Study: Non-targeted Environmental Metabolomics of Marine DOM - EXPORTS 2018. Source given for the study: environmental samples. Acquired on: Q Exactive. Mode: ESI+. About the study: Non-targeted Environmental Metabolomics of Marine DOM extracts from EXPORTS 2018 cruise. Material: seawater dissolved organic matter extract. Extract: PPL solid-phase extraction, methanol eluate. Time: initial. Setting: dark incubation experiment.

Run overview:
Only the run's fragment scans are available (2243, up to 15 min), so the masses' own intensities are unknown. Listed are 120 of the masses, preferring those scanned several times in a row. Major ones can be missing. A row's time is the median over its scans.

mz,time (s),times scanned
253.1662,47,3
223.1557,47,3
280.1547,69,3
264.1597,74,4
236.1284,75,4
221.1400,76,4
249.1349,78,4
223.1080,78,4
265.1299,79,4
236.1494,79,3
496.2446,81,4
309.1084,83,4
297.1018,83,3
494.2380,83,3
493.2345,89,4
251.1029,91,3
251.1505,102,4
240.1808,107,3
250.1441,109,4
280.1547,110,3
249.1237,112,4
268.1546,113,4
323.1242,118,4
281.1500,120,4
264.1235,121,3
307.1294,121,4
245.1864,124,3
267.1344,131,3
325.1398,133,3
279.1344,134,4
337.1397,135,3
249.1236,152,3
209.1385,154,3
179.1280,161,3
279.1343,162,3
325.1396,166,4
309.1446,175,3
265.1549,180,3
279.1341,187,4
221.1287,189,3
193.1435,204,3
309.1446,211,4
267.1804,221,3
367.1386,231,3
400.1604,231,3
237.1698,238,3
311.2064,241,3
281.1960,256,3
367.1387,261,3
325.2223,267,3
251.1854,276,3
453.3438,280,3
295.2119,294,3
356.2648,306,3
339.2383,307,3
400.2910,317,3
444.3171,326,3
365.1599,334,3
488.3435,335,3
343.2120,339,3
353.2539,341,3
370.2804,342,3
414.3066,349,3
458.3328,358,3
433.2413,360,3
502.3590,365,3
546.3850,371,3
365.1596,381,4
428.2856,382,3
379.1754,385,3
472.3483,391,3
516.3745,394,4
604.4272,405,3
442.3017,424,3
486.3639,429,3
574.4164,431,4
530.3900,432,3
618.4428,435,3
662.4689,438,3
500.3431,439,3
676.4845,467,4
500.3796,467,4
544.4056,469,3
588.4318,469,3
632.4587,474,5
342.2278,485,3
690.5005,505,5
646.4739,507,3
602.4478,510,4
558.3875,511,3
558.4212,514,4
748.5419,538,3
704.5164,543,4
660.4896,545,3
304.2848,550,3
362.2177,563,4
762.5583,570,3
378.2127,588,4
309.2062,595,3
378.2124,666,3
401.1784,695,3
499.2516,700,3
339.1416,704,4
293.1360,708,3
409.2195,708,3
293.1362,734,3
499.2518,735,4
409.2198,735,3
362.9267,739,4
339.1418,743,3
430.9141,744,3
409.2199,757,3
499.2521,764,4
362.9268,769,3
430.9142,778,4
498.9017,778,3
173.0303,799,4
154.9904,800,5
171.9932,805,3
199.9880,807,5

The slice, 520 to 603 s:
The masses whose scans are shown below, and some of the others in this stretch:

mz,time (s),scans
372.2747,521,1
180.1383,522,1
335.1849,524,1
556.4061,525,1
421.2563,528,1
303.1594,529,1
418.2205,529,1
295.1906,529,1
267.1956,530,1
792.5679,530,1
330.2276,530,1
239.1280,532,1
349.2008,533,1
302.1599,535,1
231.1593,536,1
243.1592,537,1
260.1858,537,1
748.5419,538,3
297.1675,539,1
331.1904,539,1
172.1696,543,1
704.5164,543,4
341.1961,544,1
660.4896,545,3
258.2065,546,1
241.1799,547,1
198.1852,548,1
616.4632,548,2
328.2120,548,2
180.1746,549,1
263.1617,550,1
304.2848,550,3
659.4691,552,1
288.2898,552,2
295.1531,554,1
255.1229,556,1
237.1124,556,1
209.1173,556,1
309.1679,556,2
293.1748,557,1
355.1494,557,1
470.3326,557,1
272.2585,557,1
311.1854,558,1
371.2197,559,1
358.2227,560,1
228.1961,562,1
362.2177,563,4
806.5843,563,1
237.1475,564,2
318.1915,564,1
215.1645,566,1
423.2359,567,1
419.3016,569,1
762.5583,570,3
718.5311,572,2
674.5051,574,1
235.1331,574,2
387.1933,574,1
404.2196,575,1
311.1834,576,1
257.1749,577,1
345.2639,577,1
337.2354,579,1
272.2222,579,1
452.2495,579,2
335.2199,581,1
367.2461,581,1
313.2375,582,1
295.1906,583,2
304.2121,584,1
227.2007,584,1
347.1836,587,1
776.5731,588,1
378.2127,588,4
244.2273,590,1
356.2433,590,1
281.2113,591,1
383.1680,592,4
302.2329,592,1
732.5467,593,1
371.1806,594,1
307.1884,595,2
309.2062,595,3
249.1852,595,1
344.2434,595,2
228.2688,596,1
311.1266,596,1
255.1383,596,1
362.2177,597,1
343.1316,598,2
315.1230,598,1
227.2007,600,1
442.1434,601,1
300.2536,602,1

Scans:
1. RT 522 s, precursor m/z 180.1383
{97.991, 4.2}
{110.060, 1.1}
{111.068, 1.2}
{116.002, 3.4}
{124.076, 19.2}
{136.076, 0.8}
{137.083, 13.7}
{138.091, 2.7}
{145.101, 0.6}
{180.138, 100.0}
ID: The ion is C11H18NO+. Estimated probability 1.00.
Fragment ions: 110.060 = C6H8NO+ loss of C5H10; 124.076 = C7H10NO+ loss of C4H8; 137.083 = C8H11NO+•; 138.091 = C8H12NO+ loss of C3H6; 180.138 = precursor

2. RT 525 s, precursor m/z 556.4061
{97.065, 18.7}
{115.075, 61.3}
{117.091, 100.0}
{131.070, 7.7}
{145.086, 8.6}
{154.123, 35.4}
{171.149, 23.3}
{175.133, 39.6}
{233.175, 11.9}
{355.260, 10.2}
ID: The ion is C27H58NO10+. This scan alone may not settle the call. Estimated probability 0.94.
Fragment ions: 97.065 = C6H9O+; 115.075 = C6H11O2+; 117.091 = C6H13O2+; 131.070 = C6H11O3+; 145.086 = C7H13O3+; 154.123 = C9H16NO+; 175.133 = C9H19O3+; 233.175 = C12H25O4+

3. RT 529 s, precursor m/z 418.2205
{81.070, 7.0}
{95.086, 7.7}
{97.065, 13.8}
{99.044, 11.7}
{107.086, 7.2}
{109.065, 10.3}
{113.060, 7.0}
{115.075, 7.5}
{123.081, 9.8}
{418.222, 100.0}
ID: Ion formula probably C21H33NNaO6+. Another ion of the same compound would help confirm this. Estimated probability 0.88.
Fragment ions: 81.070 = C6H9+; 95.086 = C7H11+; 97.065 = C6H9O+; 99.044 = C5H7O2+; 107.086 = C8H11+; 109.065 = C7H9O+; 113.060 = C6H9O2+; 115.075 = C6H11O2+; 123.081 = C8H11O+; 418.222 = precursor

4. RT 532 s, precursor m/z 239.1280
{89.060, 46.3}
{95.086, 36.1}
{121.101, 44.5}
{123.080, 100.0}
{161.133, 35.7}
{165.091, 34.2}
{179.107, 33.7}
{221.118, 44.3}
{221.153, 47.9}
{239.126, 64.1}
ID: Losses from the precursor: H2O to 221.118, C2H4O2 to 179.107. Small ions: 161.133 C12H17+, 123.080 C8H11O+, 121.101 C9H13+, 95.086 C7H11+, 89.060 C4H9O2+. Commonly read as 89.060 (polyethylene glycol unit), though other structures fit.

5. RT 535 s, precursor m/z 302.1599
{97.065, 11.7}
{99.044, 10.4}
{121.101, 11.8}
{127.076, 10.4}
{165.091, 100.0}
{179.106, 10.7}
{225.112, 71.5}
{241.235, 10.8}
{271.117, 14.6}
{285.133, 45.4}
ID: Ion formula probably C14H24NO6+. The call may need more than this one scan. Estimated probability 0.59.
Fragment ions: 97.065 = C6H9O+; 99.044 = C5H7O2+; 121.101 = C9H13+; 127.076 = C7H11O2+; 165.091 = C10H13O2+; 179.106 = C11H15O2+; 225.112 = C12H17O4+ loss of C2H7NO2; 271.117 = C13H19O6+ loss of CH5N; 285.133 = C14H21O6+ loss of NH3

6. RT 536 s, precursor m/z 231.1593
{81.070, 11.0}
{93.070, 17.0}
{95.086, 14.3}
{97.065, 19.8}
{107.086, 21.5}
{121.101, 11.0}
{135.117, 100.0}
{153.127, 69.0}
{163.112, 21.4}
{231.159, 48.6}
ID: [M+H]+ of C12H22O4; a weak lead is 11-methoxy-11-oxoundecanoic acid, COC(=O)CCCCCCCCCC(=O)O or something close to it. Estimated probability 0.51.
Fragment ions: 81.070 = C6H9+; 93.070 = C7H9+; 95.086 = C7H11+; 97.065 = C6H9O+; 107.086 = C8H11+; 121.101 = C9H13+; 135.117 = C10H15+; 153.127 = C10H17O+ loss of C2H6O3; 163.112 = C11H15O+; 231.159 = precursor
Candidates for C12H22O4 [M+H]+, with the chance of each: 11-methoxy-11-oxoundecanoic acid, COC(=O)CCCCCCCCCC(=O)O (0.22); Dodecanedioic acid, O=C(O)CCCCCCCCCCC(=O)O (0.13); not listed (0.65)

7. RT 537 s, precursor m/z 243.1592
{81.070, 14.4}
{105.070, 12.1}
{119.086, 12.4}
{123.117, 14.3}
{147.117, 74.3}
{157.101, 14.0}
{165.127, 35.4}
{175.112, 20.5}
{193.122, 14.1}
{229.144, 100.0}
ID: A weak lead: FA 12:2;O2 methyl ester, C13H22O4, [M+H]+. Estimated probability 0.55.
Fragment ions: 81.070 = C6H9+; 105.070 = C8H9+; 119.086 = C9H11+; 123.117 = C9H15+; 147.117 = C11H15+; 157.101 = C12H13+; 165.127 = C11H17O+ loss of C2H6O3; 175.112 = C12H15O+; 193.122 = C12H17O2+; 229.144 = C12H21O4+ loss of CH2

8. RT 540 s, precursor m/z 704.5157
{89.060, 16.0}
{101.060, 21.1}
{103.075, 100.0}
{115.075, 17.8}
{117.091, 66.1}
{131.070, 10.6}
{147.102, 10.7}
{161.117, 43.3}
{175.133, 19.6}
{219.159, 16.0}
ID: Ion C34H74NO13+, likely [M+NH4]+ of C34H70O13; structure open. Estimated probability 0.73.
Fragment ions: 89.060 = C4H9O2+; 101.060 = C5H9O2+; 103.075 = C5H11O2+; 115.075 = C6H11O2+; 117.091 = C6H13O2+; 131.070 = C6H11O3+; 147.102 = C7H15O3+; 161.117 = C8H17O3+; 175.133 = C9H19O3+; 219.159 = C11H23O4+

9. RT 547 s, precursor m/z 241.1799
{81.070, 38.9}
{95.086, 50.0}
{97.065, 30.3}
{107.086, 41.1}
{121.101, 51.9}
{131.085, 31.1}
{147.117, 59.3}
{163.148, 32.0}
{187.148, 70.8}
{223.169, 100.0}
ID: A weak lead: FA 14:2;O, C14H24O3, [M+H]+. Estimated probability 0.51.
Fragment ions: 81.070 = C6H9+; 95.086 = C7H11+; 97.065 = C6H9O+; 107.086 = C8H11+; 121.101 = C9H13+; 131.085 = C10H11+; 147.117 = C11H15+; 163.148 = C12H19+ loss of C2H6O3; 187.148 = C14H19+ loss of 3 H2O; 223.169 = C14H23O2+ loss of H2O

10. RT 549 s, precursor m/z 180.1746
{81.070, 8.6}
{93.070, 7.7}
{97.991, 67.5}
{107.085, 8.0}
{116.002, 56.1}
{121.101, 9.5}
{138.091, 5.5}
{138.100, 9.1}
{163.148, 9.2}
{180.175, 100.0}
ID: Ion formula probably C12H22N+. This scan alone may not settle the call. Some main peaks are unassigned, so the spectrum may be mixed.

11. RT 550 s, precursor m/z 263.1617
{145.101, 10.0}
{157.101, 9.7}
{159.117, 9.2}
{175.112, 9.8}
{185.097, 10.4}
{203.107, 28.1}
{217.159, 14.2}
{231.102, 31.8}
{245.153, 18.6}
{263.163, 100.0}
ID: Comes out with scan 9, and together they fit one molecule, C14H24O3, as [M+H]+ there and [M+Na]+ here. That would make the ion C14H24NaO3+.
Fragment ions: 145.101 = C11H13+; 157.101 = C12H13+; 159.117 = C12H15+; 175.112 = C12H15O+; 263.163 = precursor

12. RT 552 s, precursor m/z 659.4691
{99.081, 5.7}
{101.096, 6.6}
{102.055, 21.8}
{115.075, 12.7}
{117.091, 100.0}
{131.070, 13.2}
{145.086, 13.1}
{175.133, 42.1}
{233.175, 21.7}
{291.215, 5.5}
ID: Small ions: 145.086 C7H13O3+, 131.070 C6H11O3+, 117.091 C6H13O2+, 115.075 C6H11O2+, 102.055 C4H8NO2+, 101.096 C6H13O+, 99.081 C6H11O+.

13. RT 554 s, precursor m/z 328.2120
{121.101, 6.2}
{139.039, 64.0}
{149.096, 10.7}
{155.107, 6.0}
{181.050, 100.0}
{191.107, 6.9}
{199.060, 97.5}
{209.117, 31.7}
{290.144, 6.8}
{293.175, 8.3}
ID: Ion C17H30NO5+, likely [M+NH4]+ of C17H26O5; structure open. Estimated probability 0.84.
Fragment ions: 121.101 = C9H13+; 139.039 = C7H7O3+; 149.096 = C10H13O+; 155.107 = C9H15O2+; 199.060 = C9H11O5+; 209.117 = C12H17O3+; 293.175 = C17H25O4+ loss of H2O + NH3

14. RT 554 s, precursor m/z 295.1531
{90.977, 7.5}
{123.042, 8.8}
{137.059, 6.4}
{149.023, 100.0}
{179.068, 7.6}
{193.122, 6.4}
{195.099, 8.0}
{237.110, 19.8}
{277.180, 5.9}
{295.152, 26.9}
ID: Ranked ion formulas (unconfirmed): C16H23O5+ 0.30.

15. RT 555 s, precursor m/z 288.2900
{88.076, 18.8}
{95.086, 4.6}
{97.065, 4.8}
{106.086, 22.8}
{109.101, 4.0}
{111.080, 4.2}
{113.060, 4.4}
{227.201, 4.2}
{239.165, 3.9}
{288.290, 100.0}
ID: Ion formula probably C17H38NO2+. Estimated probability 0.85.
Fragment ions: 88.076 = C4H10NO+; 95.086 = C7H11+; 97.065 = C6H9O+; 106.086 = C4H12NO2+; 109.101 = C8H13+; 111.080 = C7H11O+; 288.290 = precursor

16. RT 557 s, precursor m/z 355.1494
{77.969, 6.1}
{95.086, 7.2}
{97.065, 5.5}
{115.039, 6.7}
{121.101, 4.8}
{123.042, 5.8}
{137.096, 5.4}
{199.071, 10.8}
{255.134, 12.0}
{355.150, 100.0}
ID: Ranked ion formulas (unconfirmed): C16H23N2O7+ 0.56; C18H28O3PS+ 0.08. If right, neutral C16H22N2O7, [M+H]+. Under C16H23N2O7+: assigned product ions: 255.134 C12H19N2O4+, 199.071 C8H11N2O4+, 137.096 C9H13O+, 121.101 C9H13+, 115.039 C5H7O3+, 97.065 C6H9O+, 95.086 C7H11+.

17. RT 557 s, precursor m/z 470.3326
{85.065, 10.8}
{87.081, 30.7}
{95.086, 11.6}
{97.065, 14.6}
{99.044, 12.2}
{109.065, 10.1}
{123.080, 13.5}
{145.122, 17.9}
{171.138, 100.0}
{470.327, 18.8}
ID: Ranked ion formulas (unconfirmed): C22H48NO9+ 0.64. If right, neutral C22H44O9, [M+NH4]+. Under C22H48NO9+: fragments: 171.138 C10H19O2+, 145.122 C8H17O2+, 123.080 C8H11O+, 109.065 C7H9O+, 99.044 C5H7O2+, 97.065 C6H9O+, 95.086 C7H11+, 87.081 C5H11O+, 85.065 C5H9O+.

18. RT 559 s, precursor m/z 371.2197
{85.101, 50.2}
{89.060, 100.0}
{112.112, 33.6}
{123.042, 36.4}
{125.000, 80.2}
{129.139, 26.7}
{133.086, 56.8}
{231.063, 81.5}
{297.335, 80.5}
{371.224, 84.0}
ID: Small ions: 133.086 C6H13O3+, 129.139 C7H17N2+, 112.112 C7H14N+, 89.060 C4H9O2+, 85.101 C6H13+. Commonly read as 133.086 (polyethylene glycol unit), 89.060 (polyethylene glycol unit), though other structures fit.

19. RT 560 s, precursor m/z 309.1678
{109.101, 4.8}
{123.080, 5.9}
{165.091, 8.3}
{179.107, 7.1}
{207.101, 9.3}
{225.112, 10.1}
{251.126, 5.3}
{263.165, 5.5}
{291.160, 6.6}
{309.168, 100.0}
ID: Small ions: 123.080 C8H11O+, 109.101 C8H13+. Ranked ion formulas (unconfirmed): C15H26NaO5+ 0.25.

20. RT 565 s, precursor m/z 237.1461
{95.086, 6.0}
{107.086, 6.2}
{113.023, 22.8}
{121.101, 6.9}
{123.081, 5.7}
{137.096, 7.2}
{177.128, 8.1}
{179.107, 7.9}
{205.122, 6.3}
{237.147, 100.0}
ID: Ion C12H22NaO3+, likely [M+Na]+ of C12H22O3; structure open. Another ion of the same compound would help confirm this. Estimated probability 0.92.
Fragment ions: 95.086 = C7H11+; 107.086 = C8H11+; 121.101 = C9H13+; 123.081 = C8H11O+; 137.096 = C9H13O+; 177.128 = C12H17O+; 237.147 = precursor

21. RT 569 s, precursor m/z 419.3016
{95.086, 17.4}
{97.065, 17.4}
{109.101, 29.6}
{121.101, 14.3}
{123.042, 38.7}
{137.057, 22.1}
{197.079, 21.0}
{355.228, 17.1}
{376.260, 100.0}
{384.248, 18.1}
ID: Small ions: 121.101 C9H13+, 109.101 C8H13+, 97.065 C6H9O+, 95.086 C7H11+.

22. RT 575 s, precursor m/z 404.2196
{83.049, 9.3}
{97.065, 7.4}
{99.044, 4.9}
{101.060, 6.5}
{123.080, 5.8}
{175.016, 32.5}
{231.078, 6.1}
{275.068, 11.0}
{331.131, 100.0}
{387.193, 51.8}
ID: Reads as metal adduct ion. Estimated probability 0.57.

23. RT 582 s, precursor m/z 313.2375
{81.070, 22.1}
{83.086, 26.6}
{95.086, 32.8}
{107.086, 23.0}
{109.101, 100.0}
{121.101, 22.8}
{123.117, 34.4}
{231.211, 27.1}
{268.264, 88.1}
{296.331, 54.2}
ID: The ion is C18H33O4+. Estimated probability 1.00.
Fragment ions: 81.070 = C6H9+; 83.086 = C6H11+; 95.086 = C7H11+; 107.086 = C8H11+; 109.101 = C8H13+; 121.101 = C9H13+; 123.117 = C9H15+; 231.211 = C17H27+

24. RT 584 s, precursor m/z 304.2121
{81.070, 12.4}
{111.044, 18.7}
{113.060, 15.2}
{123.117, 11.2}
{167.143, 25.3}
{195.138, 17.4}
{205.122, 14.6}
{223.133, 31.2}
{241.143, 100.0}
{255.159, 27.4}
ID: Ion C15H30NO5+, likely [M+NH4]+ of C15H26O5; structure open. Estimated probability 0.90.
Fragment ions: 81.070 = C6H9+; 111.044 = C6H7O2+; 113.060 = C6H9O2+; 123.117 = C9H15+; 167.143 = C11H19O+; 195.138 = C12H19O2+; 205.122 = C13H17O2+; 223.133 = C13H19O3+; 241.143 = C13H21O4+; 255.159 = C14H23O4+

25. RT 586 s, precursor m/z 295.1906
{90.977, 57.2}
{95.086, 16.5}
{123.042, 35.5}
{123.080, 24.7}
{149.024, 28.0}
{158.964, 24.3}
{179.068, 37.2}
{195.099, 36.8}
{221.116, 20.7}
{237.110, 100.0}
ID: Ion formula probably C17H27O4+.

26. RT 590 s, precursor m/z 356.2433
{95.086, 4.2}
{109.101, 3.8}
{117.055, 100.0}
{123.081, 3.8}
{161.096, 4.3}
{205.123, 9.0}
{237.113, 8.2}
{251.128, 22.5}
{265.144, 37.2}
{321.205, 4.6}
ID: Ion C19H34NO5+, likely [M+NH4]+ of C19H30O5; structure open. Estimated probability 0.93.
Fragment ions: 95.086 = C7H11+; 117.055 = C5H9O3+; 161.096 = C11H13O+; 321.205 = C19H29O4+ loss of H2O + NH3

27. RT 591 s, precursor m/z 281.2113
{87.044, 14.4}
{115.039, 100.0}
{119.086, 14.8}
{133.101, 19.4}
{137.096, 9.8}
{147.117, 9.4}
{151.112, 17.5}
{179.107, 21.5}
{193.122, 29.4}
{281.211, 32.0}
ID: The ion is C17H29O3+. Estimated probability 0.96.
Fragment ions: 87.044 = C4H7O2+; 115.039 = C5H7O3+; 119.086 = C9H11+; 133.101 = C10H13+; 137.096 = C9H13O+; 147.117 = C11H15+; 151.112 = C10H15O+; 179.107 = C11H15O2+; 193.122 = C12H17O2+ loss of C5H12O; 281.211 = precursor

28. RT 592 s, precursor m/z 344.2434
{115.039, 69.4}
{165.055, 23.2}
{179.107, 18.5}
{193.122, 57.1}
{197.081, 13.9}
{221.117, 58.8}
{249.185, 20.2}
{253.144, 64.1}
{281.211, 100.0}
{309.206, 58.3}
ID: Ion C18H34NO5+, likely [M+NH4]+ of C18H30O5; structure open. Estimated probability 0.98.
Fragment ions: 115.039 = C5H7O3+; 165.055 = C9H9O3+; 179.107 = C11H15O2+; 249.185 = C16H25O2+; 281.211 = C17H29O3+ loss of CH5NO2; 309.206 = C18H29O4+ loss of H2O + NH3

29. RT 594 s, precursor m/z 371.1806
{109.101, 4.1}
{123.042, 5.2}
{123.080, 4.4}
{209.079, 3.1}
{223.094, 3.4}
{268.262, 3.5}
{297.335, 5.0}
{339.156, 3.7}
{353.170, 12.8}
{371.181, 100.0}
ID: Elutes with scan 28, and together they fit one molecule, C18H30O5, as [M+NH4]+ there and [M+2Na-H]+ here. Without that clue: Losses from the precursor: H2O to 353.170. Small ions: 123.080 C8H11O+, 109.101 C8H13+.

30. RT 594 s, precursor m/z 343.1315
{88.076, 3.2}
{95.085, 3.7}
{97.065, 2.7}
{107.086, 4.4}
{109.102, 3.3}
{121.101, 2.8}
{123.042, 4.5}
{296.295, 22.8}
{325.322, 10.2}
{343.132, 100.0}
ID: Small ions: 121.101 C9H13+, 109.102 C8H13+, 107.086 C8H11+, 97.065 C6H9O+, 95.085 C7H11+, 88.076 C4H10NO+.

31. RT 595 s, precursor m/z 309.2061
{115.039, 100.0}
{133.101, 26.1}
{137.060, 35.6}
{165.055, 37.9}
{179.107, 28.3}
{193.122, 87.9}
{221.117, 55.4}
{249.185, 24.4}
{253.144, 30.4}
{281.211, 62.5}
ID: Appears at about the same time as scan 28, and the two masses fit one molecule, C18H30O5, as [M+NH4]+ there and [M+H-H2O]+ here. The ion is then C18H29O4+.
Fragment ions: 115.039 = C5H7O3+; 133.101 = C10H13+; 137.060 = C8H9O2+; 165.055 = C9H9O3+; 179.107 = C11H15O2+; 193.122 = C12H17O2+; 221.117 = C13H17O3+ loss of C5H12O; 249.185 = C16H25O2+ loss of C2H4O2; 253.144 = C14H21O4+ loss of C4H8; 281.211 = C17H29O3+ loss of CO

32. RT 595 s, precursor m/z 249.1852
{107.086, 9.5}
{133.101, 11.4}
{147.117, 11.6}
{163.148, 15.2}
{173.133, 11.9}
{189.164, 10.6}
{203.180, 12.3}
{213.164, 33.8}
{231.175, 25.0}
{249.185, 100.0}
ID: The ion is C16H25O2+. Estimated probability 1.00.
Fragment ions: 107.086 = C8H11+; 133.101 = C10H13+; 147.117 = C11H15+; 163.148 = C12H19+ loss of C4H6O2; 173.133 = C13H17+ loss of C3H8O2; 189.164 = C14H21+ loss of C2H4O2; 203.180 = C15H23+ loss of CH2O2; 213.164 = C16H21+ loss of 2 H2O; 231.175 = C16H23O+ loss of H2O; 249.185 = precursor

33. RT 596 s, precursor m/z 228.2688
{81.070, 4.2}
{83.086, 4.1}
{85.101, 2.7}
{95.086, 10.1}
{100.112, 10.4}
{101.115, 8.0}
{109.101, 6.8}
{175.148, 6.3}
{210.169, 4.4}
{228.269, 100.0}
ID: Ion formula probably C15H34N+. The call may need more than this one scan.

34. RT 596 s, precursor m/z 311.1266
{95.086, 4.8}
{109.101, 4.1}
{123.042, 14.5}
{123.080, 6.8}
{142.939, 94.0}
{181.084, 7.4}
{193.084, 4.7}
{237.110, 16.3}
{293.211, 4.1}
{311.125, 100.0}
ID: Small ions: 123.080 C8H11O+, 95.086 C7H11+.

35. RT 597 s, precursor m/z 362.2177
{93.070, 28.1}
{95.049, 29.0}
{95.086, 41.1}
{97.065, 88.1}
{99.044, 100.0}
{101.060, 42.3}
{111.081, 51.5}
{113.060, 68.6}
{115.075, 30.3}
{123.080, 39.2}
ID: Ion C17H32NO7+, likely [M+NH4]+ of C17H28O7; structure open. Estimated probability 0.83.
Fragment ions: 93.070 = C7H9+; 95.049 = C6H7O+; 95.086 = C7H11+; 97.065 = C6H9O+; 99.044 = C5H7O2+; 101.060 = C5H9O2+; 111.081 = C7H11O+; 113.060 = C6H9O2+; 115.075 = C6H11O2+; 123.080 = C8H11O+

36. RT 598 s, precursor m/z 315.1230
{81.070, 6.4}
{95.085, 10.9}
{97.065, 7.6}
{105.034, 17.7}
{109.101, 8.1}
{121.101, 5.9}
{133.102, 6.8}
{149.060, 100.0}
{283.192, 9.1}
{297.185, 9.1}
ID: Likely Diethylene glycol dibenzoate, O=C(OCCOCCOC(=O)c1ccccc1)c1ccccc1 or a close isomer (C18H18O5, [M+H]+). Estimated probability 0.74.
Fragment ions: 81.070 = C6H9+; 95.085 = C7H11+; 97.065 = C6H9O+; 105.034 = C7H5O+; 109.101 = C8H13+; 121.101 = C9H13+; 133.102 = C10H13+; 149.060 = C9H9O2+
Candidates for C18H18O5 [M+H]+, with the chance of each: Diethylene glycol dibenzoate, O=C(OCCOCCOC(=O)c1ccccc1)c1ccccc1 (0.29); not listed (0.71)

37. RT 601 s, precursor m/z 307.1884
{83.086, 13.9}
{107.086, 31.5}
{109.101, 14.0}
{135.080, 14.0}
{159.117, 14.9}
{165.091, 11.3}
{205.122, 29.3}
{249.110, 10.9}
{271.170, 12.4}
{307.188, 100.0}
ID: Ion C16H28NaO4+, likely [M+Na]+ of C16H28O4; structure open. This scan alone may not settle the call. Estimated probability 0.79.
Fragment ions: 83.086 = C6H11+; 107.086 = C8H11+; 109.101 = C8H13+; 135.080 = C9H11O+; 159.117 = C12H15+; 165.091 = C10H13O2+; 205.122 = C13H17O2+; 249.110 = C12H18NaO4+ loss of C4H10; 307.188 = precursor

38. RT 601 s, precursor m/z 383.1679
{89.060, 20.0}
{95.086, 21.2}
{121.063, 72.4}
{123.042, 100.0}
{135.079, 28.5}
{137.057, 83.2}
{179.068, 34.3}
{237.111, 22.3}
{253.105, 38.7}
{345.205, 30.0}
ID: Ion formula probably C17H28NaO8+. Estimated probability 0.76.
Fragment ions: 89.060 = C4H9O2+; 95.086 = C7H11+; 121.063 = C6H10NaO+; 123.042 = C5H8NaO2+; 135.079 = C7H12NaO+; 137.057 = C6H10NaO2+; 179.068 = C8H12NaO3+; 237.111 = C11H18NaO4+; 253.105 = C11H18NaO5+

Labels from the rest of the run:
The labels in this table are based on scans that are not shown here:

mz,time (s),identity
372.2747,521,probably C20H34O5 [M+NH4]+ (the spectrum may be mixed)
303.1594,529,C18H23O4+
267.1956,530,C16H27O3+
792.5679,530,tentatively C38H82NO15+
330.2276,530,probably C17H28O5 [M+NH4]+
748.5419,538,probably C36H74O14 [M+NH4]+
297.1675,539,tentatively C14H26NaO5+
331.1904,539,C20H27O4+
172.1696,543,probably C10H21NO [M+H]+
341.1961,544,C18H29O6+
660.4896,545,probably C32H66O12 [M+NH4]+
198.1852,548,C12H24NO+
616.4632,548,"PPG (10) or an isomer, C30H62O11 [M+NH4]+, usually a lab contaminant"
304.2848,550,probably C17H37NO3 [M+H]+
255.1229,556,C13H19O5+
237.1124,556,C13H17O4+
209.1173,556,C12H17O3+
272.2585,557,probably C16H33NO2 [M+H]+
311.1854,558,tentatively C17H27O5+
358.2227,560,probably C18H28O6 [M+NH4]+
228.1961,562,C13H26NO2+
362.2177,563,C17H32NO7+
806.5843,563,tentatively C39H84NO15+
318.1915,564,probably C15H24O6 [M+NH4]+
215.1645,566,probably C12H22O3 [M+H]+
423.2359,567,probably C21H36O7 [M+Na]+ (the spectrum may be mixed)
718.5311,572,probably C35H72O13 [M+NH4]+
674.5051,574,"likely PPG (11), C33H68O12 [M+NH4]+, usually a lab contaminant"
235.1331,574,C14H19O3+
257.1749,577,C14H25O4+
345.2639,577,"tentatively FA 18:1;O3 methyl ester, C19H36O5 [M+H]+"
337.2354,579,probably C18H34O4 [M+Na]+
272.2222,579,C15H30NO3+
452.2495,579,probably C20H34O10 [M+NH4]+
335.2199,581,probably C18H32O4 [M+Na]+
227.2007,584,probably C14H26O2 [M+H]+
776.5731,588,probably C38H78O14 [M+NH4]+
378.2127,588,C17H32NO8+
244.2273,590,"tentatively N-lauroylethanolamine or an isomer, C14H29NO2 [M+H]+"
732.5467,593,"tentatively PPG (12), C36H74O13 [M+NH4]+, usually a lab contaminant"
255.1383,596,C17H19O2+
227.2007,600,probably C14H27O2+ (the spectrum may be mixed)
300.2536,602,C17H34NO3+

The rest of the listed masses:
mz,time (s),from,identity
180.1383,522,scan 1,C11H18NO+
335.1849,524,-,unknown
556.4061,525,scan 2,probably C27H58NO10+
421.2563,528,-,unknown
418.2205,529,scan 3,tentatively C21H33NNaO6+
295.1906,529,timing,probably [M+H-H2O]+ of the molecule that gives 330.2276 (C17H28O5)
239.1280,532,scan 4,unknown
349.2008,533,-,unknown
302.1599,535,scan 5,tentatively C14H24NO6+
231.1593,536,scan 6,"tentatively 11-methoxy-11-oxoundecanoic acid or an isomer, C12H22O4 [M+H]+"
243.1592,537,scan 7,"tentatively FA 12:2;O2 methyl ester, C13H22O4 [M+H]+"
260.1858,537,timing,probably [M+NH4]+ of the molecule that gives 243.1592 (tentatively FA 12:2;O2 methyl ester)
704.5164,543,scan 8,probably C34H70O13 [M+NH4]+
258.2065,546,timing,probably [M+NH4]+ of the molecule that gives 241.1799 (tentatively FA 14:2;O)
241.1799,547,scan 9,"tentatively FA 14:2;O, C14H24O3 [M+H]+"
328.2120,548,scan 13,probably C17H26O5 [M+NH4]+
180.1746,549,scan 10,tentatively C12H22N+ (the spectrum may be mixed)
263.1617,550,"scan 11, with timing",probably [M+Na]+ of the molecule that gives 241.1799 (tentatively FA 14:2;O)
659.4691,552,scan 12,unknown
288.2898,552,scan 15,tentatively C17H38NO2+
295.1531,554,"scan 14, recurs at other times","unknown (perhaps background, or a peak's tail)"
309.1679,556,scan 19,unknown
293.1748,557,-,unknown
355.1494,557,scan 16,unknown
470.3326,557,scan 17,unknown
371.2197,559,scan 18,unknown
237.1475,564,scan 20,probably C12H22O3 [M+Na]+
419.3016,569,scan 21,unknown
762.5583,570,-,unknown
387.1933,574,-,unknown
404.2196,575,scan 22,probably a metal adduct ion
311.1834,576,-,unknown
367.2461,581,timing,probably [M+Na]+ of the molecule that gives 345.2639 (tentatively FA 18:1;O3 methyl ester)
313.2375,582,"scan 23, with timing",probably [M+H]+ of the molecule that gives 335.2199 (C18H32O4)
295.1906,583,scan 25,tentatively C17H27O4+
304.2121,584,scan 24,probably C15H26O5 [M+NH4]+
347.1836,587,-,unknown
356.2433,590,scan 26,probably C19H30O5 [M+NH4]+
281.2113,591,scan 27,C17H29O3+
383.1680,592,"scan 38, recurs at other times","tentatively C17H28NaO8+ (perhaps background, or a peak's tail)"
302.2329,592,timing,probably [M+NH4]+ of the molecule that gives 307.1884 (C16H28O4)
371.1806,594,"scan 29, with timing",probably [M+2Na-H]+ of the molecule that gives 344.2434 (C18H30O5)
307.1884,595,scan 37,probably C16H28O4 [M+Na]+
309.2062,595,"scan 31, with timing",probably [M+H-H2O]+ of the molecule that gives 344.2434 (C18H30O5)
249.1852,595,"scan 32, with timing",probably [M+H-2H2O]+ of the molecule that gives 307.1884 (C16H28O4)
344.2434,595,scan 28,probably C18H30O5 [M+NH4]+
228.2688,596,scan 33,tentatively C15H34N+
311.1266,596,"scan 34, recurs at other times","unknown (perhaps background, or a peak's tail)"
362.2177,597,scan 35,probably C17H28O7 [M+NH4]+
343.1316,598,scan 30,unknown
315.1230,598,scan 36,"likely Diethylene glycol dibenzoate or an isomer, C18H18O5 [M+H]+, usually a lab contaminant"
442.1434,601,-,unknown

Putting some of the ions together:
- At 530 s, 2 masses probably come from one molecule, C17H28O5: 330.2276 [M+NH4]+ and 295.1906 [M+H-H2O]+.
- At 537 s, 2 masses probably come from one molecule, tentatively FA 12:2;O2 methyl ester (C13H22O4): 243.1592 [M+H]+ and 260.1858 [M+NH4]+.
- At 547 s, 3 masses probably come from one molecule, tentatively FA 14:2;O (C14H24O3): 241.1799 [M+H]+, 263.1617 [M+Na]+ and 258.2065 [M+NH4]+.
- At 577 s, 2 masses probably come from one molecule, tentatively FA 18:1;O3 methyl ester (C19H36O5): 345.2639 [M+H]+ and 367.2461 [M+Na]+.
- At 581 s, 2 masses probably come from one molecule, C18H32O4: 335.2199 [M+Na]+ and 313.2375 [M+H]+.
- At 595 s, 3 masses probably come from one molecule, C16H28O4: 307.1884 [M+Na]+, 302.2329 [M+NH4]+ and 249.1852 [M+H-2H2O]+.
- At 595 s, 3 masses probably come from one molecule, C18H30O5: 344.2434 [M+NH4]+, 309.2062 [M+H-H2O]+ and 371.1806 [M+2Na-H]+.